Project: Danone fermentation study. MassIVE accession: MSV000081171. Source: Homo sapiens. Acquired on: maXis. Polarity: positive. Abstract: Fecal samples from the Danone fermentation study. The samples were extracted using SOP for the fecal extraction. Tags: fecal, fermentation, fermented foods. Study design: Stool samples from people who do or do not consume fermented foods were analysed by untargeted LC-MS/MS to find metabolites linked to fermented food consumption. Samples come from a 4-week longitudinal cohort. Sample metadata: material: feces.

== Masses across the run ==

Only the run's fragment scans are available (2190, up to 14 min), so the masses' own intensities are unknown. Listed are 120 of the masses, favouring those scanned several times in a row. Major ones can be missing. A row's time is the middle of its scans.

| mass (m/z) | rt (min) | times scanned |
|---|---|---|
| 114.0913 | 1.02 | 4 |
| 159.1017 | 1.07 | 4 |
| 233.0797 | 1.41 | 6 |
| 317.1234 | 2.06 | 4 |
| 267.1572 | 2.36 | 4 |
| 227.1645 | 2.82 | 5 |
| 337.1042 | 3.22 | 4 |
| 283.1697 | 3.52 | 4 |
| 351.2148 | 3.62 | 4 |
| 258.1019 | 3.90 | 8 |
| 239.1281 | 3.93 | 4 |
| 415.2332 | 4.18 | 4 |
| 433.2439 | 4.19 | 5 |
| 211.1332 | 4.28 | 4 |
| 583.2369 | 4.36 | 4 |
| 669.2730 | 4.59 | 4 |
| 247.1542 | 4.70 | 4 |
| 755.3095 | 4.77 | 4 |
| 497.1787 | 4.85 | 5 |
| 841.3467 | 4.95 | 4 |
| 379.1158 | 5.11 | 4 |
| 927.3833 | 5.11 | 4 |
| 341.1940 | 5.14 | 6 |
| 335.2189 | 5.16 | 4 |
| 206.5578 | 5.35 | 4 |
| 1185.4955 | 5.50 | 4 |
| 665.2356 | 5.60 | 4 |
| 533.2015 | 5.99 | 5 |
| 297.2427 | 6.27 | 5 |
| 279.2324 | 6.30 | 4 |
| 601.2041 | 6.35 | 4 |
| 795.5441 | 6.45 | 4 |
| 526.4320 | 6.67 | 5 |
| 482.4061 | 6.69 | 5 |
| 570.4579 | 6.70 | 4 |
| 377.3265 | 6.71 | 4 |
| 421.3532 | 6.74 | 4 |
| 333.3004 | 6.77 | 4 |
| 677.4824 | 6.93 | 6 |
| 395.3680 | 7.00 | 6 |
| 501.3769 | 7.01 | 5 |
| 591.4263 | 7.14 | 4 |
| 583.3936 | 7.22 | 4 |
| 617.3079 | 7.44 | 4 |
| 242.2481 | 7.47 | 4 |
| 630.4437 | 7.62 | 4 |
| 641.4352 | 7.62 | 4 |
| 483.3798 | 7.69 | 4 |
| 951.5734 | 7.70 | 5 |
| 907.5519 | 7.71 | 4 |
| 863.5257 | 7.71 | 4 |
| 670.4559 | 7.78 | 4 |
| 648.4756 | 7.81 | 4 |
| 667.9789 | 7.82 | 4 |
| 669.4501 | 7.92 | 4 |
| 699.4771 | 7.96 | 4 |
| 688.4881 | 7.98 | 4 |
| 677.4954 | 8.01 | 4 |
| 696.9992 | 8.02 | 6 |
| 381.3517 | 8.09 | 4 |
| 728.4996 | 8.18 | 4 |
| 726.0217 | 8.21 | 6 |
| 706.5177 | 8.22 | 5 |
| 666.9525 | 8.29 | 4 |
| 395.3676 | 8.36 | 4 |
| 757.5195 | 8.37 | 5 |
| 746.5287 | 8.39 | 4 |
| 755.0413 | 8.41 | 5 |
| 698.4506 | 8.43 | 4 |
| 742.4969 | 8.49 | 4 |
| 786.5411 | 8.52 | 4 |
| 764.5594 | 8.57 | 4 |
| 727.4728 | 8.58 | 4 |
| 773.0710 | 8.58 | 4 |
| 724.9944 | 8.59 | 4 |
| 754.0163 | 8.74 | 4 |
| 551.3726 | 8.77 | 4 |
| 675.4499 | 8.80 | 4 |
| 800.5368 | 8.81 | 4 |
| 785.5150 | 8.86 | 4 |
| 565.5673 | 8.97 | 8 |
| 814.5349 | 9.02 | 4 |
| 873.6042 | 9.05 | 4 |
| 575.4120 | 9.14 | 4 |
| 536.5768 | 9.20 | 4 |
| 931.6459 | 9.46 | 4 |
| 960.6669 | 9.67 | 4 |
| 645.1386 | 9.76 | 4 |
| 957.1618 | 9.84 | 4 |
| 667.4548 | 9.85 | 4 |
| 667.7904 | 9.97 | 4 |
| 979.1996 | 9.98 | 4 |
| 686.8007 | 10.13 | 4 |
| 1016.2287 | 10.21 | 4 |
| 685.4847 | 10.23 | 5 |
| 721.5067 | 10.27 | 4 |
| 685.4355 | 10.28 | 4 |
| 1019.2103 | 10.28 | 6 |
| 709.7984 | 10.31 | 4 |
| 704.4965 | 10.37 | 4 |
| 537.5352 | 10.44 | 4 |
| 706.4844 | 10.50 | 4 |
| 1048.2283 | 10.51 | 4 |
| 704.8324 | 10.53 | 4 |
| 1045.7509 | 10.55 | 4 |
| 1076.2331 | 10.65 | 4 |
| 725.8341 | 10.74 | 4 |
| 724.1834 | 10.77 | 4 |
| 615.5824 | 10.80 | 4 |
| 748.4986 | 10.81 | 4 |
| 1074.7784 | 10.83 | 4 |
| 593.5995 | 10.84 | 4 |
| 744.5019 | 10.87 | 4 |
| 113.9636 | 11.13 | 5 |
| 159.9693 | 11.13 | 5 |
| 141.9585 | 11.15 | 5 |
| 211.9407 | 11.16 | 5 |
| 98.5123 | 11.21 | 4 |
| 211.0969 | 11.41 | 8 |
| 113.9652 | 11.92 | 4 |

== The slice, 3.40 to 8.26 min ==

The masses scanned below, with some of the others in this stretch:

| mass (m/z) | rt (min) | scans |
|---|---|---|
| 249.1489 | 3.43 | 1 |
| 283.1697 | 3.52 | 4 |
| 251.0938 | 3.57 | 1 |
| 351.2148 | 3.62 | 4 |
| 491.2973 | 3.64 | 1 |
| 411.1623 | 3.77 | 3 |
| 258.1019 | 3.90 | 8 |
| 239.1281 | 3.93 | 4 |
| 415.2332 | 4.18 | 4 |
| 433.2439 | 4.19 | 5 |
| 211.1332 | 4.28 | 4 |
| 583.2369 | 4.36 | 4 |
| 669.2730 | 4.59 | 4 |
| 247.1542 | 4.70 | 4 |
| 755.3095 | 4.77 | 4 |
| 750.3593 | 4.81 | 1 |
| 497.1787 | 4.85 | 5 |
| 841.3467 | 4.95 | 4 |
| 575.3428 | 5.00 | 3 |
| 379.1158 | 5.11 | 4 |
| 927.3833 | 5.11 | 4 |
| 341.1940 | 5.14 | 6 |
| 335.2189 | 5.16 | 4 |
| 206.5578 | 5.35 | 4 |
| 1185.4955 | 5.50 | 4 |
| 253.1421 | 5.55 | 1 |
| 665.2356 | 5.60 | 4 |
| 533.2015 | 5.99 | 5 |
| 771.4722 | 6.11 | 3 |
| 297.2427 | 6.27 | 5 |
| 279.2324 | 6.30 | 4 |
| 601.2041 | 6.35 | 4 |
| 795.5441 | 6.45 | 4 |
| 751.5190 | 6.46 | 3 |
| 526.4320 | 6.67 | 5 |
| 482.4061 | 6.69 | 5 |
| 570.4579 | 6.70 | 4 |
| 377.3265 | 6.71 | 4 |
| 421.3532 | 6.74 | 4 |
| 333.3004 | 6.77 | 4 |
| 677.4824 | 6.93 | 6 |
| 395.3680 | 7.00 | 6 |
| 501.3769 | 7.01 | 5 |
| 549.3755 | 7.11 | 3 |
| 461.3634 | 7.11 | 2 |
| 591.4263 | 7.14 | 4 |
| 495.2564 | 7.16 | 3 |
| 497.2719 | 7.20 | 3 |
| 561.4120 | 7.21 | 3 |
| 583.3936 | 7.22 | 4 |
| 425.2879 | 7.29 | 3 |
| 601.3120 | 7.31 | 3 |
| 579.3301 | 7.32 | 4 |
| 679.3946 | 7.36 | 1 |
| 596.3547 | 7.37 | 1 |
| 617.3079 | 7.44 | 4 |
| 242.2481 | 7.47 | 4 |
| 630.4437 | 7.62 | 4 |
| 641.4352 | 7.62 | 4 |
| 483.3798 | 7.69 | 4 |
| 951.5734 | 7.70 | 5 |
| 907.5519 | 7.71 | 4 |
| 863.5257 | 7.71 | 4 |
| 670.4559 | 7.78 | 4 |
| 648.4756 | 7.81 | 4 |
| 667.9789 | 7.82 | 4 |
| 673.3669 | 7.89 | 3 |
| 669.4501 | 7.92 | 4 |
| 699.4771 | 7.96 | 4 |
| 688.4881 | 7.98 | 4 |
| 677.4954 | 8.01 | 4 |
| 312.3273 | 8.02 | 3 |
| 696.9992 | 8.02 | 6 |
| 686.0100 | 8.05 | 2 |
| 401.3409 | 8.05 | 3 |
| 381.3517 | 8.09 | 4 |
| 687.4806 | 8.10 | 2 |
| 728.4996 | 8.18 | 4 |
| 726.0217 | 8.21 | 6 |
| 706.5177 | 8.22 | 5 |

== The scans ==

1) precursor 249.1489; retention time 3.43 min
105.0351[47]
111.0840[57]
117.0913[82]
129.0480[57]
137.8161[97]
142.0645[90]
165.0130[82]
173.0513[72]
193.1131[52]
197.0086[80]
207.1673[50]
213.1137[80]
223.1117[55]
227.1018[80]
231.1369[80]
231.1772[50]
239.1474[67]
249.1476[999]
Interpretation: Ion formula probably C15H21O3+. The call may need more than this one scan.

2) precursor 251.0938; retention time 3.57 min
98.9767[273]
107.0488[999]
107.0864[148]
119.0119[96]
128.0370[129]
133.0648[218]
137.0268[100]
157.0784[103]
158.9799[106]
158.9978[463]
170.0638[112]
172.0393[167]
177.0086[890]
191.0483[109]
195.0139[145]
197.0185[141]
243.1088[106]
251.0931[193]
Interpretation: Formula: undetermined. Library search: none.

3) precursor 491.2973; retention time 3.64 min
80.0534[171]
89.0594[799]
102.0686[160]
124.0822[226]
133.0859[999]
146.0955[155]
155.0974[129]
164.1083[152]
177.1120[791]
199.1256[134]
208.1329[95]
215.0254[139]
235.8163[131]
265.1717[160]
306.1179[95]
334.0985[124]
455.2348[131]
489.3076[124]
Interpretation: Fragments with one fitting formula: 146.0955 C10H12N+, 133.0859 C6H13O3+, 89.0594 C4H9O2+. Possible markers: 133.0859 (polyethylene glycol unit), 89.0594 (polyethylene glycol unit). Formula: undetermined. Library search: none.

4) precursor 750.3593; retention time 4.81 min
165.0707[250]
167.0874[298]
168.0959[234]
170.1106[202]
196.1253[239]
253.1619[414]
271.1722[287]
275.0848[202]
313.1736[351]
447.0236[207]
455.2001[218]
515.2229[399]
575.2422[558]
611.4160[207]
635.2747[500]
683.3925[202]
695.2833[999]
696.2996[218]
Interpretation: Formula: undetermined. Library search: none.

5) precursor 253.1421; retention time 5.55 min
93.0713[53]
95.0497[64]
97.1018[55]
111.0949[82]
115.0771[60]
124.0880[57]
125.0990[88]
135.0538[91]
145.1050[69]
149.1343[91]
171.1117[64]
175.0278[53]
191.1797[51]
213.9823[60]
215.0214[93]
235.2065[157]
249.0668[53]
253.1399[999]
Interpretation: Ion formula probably C12H22NaO4+. This ion alone may not settle the call.

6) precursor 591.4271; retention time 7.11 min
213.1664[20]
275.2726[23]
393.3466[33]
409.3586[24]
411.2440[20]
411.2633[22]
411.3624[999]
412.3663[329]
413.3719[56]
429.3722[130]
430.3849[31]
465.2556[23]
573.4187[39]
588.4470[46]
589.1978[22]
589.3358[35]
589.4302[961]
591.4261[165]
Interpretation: Ion formula probably C35H59O7+. A better scan would help confirm this.

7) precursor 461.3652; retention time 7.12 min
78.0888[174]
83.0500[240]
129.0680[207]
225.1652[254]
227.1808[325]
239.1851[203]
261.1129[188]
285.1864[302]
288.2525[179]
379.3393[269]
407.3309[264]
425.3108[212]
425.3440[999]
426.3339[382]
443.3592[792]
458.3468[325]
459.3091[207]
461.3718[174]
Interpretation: Ion formula probably C29H49O4+. A better scan would help confirm this.

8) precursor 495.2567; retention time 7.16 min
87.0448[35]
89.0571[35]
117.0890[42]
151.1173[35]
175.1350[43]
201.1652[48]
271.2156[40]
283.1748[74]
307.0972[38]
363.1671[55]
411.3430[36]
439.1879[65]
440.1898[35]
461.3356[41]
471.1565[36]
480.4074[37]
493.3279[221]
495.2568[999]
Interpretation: Fragments with one fitting formula: 87.0448 C4H7O2+. Formula: undetermined. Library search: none.

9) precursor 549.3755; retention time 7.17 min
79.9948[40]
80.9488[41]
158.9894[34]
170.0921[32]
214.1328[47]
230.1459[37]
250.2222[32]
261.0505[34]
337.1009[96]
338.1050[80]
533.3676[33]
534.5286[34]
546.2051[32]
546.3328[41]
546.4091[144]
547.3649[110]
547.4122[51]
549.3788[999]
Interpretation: Ion formula probably C32H53O7+. A better scan would help confirm this.

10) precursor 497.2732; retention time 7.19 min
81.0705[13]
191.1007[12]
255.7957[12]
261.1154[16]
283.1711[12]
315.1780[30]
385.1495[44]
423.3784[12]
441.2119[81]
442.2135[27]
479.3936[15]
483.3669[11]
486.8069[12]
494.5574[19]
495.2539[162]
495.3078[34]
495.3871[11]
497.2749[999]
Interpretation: Mass differences fit C4H8 to 441.2119. Fragments with one fitting formula: 81.0705 C6H9+. Formula: undetermined. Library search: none.

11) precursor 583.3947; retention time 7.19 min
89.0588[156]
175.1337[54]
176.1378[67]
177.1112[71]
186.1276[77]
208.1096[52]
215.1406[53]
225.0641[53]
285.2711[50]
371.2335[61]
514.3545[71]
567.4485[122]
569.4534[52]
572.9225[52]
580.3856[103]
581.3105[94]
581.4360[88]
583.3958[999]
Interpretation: Ion formula probably C34H56NaO6+. This ion alone may not settle the call.

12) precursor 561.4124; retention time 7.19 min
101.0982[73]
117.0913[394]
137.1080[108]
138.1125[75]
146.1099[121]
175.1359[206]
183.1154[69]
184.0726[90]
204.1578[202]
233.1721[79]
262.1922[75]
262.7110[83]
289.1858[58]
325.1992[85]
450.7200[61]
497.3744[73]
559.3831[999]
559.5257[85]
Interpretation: Ion formula probably C34H57O6+. A better scan would help confirm this. Some main peaks are unassigned, so the spectrum may be mixed.

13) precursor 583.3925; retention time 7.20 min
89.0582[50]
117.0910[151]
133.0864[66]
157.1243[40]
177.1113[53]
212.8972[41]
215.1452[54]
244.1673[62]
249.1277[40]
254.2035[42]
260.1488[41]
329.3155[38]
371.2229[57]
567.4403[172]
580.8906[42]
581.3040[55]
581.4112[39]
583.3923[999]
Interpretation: Fragments with one fitting formula: 133.0864 C6H13O3+, 117.0910 C6H13O2+. Possible markers: 133.0864 (polyethylene glycol unit). Formula: undetermined. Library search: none.

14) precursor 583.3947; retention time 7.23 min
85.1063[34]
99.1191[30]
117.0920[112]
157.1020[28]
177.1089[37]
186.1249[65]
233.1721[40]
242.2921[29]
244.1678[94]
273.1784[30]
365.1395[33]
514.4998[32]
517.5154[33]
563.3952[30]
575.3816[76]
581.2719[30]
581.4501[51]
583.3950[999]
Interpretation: Ion formula probably C34H56NaO6+. This ion alone may not settle the call.

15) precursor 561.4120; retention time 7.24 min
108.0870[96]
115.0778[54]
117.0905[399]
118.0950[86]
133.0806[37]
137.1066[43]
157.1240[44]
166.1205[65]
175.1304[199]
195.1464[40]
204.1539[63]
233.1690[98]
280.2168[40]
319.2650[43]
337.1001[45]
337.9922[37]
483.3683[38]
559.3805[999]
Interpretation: Ion formula probably C34H57O6+. A better scan would help confirm this. Some main peaks are unassigned, so the spectrum may be mixed.

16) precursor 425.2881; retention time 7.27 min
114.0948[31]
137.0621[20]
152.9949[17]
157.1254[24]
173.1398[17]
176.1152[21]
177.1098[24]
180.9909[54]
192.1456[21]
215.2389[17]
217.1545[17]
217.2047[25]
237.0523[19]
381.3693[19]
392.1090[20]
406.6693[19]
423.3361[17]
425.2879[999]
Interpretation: Ion formula probably C22H42NaO6+. A better scan would help confirm this.

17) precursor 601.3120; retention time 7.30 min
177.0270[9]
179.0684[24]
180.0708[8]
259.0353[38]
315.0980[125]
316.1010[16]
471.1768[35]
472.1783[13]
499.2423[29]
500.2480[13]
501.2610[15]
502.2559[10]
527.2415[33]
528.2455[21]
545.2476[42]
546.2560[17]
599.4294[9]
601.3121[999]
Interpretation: Likely formula C28H51O10P ([M+Na]+, ion C28H51NaO10P+).
Peaks:
- 601.3121: C28H51NaO10P+ precursor
- 545.2476: C24H43NaO10P+
- 528.2455: C24H42NaO9P+•
- 471.1768: C20H33NaO9P+
- 179.0684: C8H12NaO3+

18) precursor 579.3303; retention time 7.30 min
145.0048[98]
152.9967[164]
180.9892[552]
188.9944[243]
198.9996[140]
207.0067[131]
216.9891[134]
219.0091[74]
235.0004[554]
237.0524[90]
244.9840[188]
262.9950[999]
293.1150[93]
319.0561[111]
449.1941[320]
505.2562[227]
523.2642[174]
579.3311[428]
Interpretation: Elutes with scan 17, and the two masses fit one molecule, C28H51O10P, as [M+Na]+ there and [M+H]+ here. That would make the ion C28H52O10P+.
Peaks:
- 579.3311: C28H52O10P+ precursor
- 523.2642: C24H44O10P+
- 505.2562: C24H42O9P+
- 449.1941: C20H34O9P+
- 293.1150: C12H22O6P+
- 262.9950: C8H8O8P+
- 244.9840: C8H6O7P+
- 237.0524: C8H14O6P+
- 235.0004: C7H8O7P+
- 216.9891: C7H6O6P+
- 198.9996: C4H8O7P+
- 188.9944: C6H6O5P+
- 180.9892: C4H6O6P+
- 145.0048: C5H6O3P+

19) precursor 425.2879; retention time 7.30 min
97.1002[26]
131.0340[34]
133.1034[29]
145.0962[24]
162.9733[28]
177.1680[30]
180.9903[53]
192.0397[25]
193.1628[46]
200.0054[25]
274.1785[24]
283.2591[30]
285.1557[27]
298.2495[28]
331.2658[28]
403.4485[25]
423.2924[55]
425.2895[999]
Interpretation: Ion formula probably C22H42NaO6+. A better scan would help confirm this.

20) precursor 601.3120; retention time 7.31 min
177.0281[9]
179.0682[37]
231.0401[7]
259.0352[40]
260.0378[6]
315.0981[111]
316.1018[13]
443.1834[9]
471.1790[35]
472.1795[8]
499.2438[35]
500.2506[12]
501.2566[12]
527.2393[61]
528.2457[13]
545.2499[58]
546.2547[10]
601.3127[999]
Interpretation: Likely formula C28H51O10P ([M+Na]+, ion C28H51NaO10P+).
Peaks:
- 601.3127: C28H51NaO10P+ precursor
- 545.2499: C24H43NaO10P+
- 528.2457: C24H42NaO9P+•
- 527.2393: C24H41NaO9P+
- 501.2566: C23H43NaO8P+
- 179.0682: C8H12NaO3+
- 177.0281: C4H11NaO4P+

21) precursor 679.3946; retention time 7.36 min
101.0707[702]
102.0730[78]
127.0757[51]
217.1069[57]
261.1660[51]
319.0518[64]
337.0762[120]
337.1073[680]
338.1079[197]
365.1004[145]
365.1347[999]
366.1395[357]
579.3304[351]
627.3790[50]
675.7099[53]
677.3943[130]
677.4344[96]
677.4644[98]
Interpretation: Fragments with one fitting formula: 127.0757 C7H11O2+, 101.0707 C4H9N2O+. Formula: undetermined. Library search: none.

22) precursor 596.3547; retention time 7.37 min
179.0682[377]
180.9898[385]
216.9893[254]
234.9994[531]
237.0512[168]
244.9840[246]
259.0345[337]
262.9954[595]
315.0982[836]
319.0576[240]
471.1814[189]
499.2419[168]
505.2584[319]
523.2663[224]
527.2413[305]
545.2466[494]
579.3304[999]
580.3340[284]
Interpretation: Appears at about the same time as scan 17, and together they fit one molecule, C28H51O10P, as [M+Na]+ there and [M+NH4]+ here. That would make the ion C28H55NO10P+.
Peaks:
- 579.3304: C28H52O10P+
- 523.2663: C24H44O10P+
- 319.0576: C12H16O8P+
- 315.0982: C14H20O6P+
- 262.9954: C8H8O8P+
- 244.9840: C8H6O7P+
- 237.0512: C8H14O6P+
- 234.9994: C7H8O7P+
- 216.9893: C7H6O6P+
- 180.9898: C4H6O6P+

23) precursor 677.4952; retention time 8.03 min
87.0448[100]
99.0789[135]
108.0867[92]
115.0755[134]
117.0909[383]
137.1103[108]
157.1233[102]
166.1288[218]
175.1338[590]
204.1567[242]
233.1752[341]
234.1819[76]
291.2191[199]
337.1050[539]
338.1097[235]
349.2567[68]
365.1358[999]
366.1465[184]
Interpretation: Ion formula probably C40H69O8+. A better scan would help confirm this.

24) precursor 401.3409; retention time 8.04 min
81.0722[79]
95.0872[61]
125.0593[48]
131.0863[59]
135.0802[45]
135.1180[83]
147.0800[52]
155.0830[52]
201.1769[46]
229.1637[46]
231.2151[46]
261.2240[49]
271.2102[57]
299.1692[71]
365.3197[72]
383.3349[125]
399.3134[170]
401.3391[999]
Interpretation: Ion formula probably C27H45O2+.

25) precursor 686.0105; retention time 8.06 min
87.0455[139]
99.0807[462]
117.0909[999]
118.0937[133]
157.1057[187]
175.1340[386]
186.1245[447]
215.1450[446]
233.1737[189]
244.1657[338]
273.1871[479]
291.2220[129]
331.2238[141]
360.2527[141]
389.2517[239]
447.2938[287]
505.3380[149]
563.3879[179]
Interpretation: Fragments with one fitting formula: 99.0807 C6H11O+. Formula: undetermined. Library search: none.

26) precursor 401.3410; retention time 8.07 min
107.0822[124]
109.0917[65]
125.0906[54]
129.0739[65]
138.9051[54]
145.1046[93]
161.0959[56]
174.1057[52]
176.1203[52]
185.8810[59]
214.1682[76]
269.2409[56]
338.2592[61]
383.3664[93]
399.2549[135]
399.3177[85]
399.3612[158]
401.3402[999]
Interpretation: Ion formula probably C27H45O2+.

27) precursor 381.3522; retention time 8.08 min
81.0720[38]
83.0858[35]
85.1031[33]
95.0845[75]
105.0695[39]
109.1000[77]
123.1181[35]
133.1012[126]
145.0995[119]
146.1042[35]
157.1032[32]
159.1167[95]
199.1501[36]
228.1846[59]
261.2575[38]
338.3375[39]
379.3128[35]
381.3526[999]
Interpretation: Ion formula probably C28H45+.

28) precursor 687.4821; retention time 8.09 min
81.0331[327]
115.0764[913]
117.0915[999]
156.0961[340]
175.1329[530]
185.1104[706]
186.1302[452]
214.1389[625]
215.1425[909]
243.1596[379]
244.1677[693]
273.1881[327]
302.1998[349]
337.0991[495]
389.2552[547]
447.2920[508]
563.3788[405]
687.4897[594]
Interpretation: Fragments with one fitting formula: 117.0915 C6H13O2+. Formula: undetermined. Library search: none.

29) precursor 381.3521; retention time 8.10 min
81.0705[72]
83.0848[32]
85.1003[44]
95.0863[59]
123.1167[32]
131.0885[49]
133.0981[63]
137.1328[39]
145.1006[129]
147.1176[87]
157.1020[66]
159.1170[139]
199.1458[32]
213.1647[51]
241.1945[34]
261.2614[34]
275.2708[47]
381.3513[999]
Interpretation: Ion formula probably C28H45+.

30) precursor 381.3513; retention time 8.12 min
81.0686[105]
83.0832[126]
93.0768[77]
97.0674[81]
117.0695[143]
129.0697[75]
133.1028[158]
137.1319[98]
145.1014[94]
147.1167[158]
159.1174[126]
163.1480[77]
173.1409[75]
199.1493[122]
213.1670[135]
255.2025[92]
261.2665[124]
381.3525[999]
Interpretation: Ion formula probably C28H45+. A better scan would help confirm this.

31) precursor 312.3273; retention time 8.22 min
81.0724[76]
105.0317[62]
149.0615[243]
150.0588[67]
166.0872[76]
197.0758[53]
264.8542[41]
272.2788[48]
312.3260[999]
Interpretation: Ion formula probably C20H42NO+. A better scan would help confirm this.

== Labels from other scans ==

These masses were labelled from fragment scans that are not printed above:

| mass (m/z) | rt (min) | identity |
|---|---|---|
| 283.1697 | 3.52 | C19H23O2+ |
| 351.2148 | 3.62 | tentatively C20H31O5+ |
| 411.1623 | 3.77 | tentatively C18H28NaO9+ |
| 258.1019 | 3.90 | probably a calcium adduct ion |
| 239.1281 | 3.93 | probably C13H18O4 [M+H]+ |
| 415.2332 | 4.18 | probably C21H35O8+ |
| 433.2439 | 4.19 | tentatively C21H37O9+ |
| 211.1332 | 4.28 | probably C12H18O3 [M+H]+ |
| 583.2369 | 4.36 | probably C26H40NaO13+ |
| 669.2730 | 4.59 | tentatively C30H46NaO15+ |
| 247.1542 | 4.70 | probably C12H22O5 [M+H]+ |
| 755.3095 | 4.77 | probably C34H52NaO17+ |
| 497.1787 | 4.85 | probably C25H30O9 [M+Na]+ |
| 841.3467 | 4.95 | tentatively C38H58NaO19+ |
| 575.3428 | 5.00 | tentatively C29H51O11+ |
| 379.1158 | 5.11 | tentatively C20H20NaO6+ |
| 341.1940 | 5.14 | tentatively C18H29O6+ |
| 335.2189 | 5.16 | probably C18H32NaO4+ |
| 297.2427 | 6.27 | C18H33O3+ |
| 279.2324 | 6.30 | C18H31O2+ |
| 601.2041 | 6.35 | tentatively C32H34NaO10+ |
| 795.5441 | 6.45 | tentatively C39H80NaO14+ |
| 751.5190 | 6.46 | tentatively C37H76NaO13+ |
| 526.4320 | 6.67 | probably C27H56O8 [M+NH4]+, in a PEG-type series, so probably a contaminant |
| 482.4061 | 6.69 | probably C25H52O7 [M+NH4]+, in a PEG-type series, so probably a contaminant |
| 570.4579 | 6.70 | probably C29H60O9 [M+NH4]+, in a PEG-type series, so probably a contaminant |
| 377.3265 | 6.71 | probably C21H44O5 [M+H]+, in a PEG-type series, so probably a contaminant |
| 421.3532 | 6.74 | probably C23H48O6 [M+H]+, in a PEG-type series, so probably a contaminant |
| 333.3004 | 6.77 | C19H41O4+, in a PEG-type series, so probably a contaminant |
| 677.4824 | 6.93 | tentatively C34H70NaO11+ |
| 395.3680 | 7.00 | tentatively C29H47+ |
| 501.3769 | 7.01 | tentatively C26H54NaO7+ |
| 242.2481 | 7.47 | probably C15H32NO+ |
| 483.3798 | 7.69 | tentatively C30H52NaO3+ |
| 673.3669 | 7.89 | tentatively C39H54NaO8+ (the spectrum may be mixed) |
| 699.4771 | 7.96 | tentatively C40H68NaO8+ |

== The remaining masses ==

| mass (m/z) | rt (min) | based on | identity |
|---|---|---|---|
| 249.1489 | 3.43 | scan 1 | tentatively C15H21O3+ |
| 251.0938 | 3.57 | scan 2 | unlabelled |
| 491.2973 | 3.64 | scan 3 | unlabelled |
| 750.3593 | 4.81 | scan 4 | unlabelled |
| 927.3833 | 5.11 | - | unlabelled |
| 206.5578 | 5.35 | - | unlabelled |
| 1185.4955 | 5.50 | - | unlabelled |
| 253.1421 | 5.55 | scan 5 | tentatively C12H22NaO4+ |
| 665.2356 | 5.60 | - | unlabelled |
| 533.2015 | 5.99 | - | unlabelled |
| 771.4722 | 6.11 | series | likely an ethoxylated polymer, one of a series 44.026 Da apart in neutral mass |
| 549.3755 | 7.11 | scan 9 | tentatively C32H53O7+ |
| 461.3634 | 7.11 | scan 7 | tentatively C29H49O4+ |
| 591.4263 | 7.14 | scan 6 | tentatively C35H59O7+ |
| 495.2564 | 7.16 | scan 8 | unlabelled |
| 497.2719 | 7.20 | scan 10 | unlabelled |
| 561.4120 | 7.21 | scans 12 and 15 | tentatively C34H57O6+ (the spectrum may be mixed) |
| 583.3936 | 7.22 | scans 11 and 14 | tentatively C34H56NaO6+ |
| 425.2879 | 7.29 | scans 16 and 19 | tentatively C22H42NaO6+ |
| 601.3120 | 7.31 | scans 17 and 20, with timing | probably [M+Na]+ of the molecule that gives 596.3547 (C28H51O10P) |
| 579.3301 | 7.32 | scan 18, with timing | probably [M+H]+ of the molecule that gives 596.3547 (C28H51O10P) |
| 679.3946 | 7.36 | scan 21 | unlabelled |
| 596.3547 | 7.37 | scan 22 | probably C28H51O10P [M+NH4]+ |
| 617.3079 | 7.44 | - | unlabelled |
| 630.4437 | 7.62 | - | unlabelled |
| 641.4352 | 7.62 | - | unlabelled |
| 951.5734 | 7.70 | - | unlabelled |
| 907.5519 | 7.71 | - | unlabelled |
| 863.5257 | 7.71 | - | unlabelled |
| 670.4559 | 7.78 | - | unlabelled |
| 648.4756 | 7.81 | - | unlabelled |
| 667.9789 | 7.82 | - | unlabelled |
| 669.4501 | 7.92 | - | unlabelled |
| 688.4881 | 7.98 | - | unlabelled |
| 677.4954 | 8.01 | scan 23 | tentatively C40H69O8+ |
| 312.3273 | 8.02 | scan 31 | tentatively C20H42NO+ |
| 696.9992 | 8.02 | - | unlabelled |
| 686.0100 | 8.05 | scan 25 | unlabelled |
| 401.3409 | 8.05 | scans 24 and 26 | tentatively C27H45O2+ |
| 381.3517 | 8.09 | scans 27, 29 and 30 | tentatively C28H45+ |
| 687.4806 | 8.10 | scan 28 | unlabelled |
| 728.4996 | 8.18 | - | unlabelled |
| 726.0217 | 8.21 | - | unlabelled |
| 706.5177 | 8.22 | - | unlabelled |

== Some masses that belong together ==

- At 7.37 min, 3 masses probably come from one molecule, C28H51O10P: 596.3547 [M+NH4]+, 579.3301 [M+H]+ and 601.3120 [M+Na]+.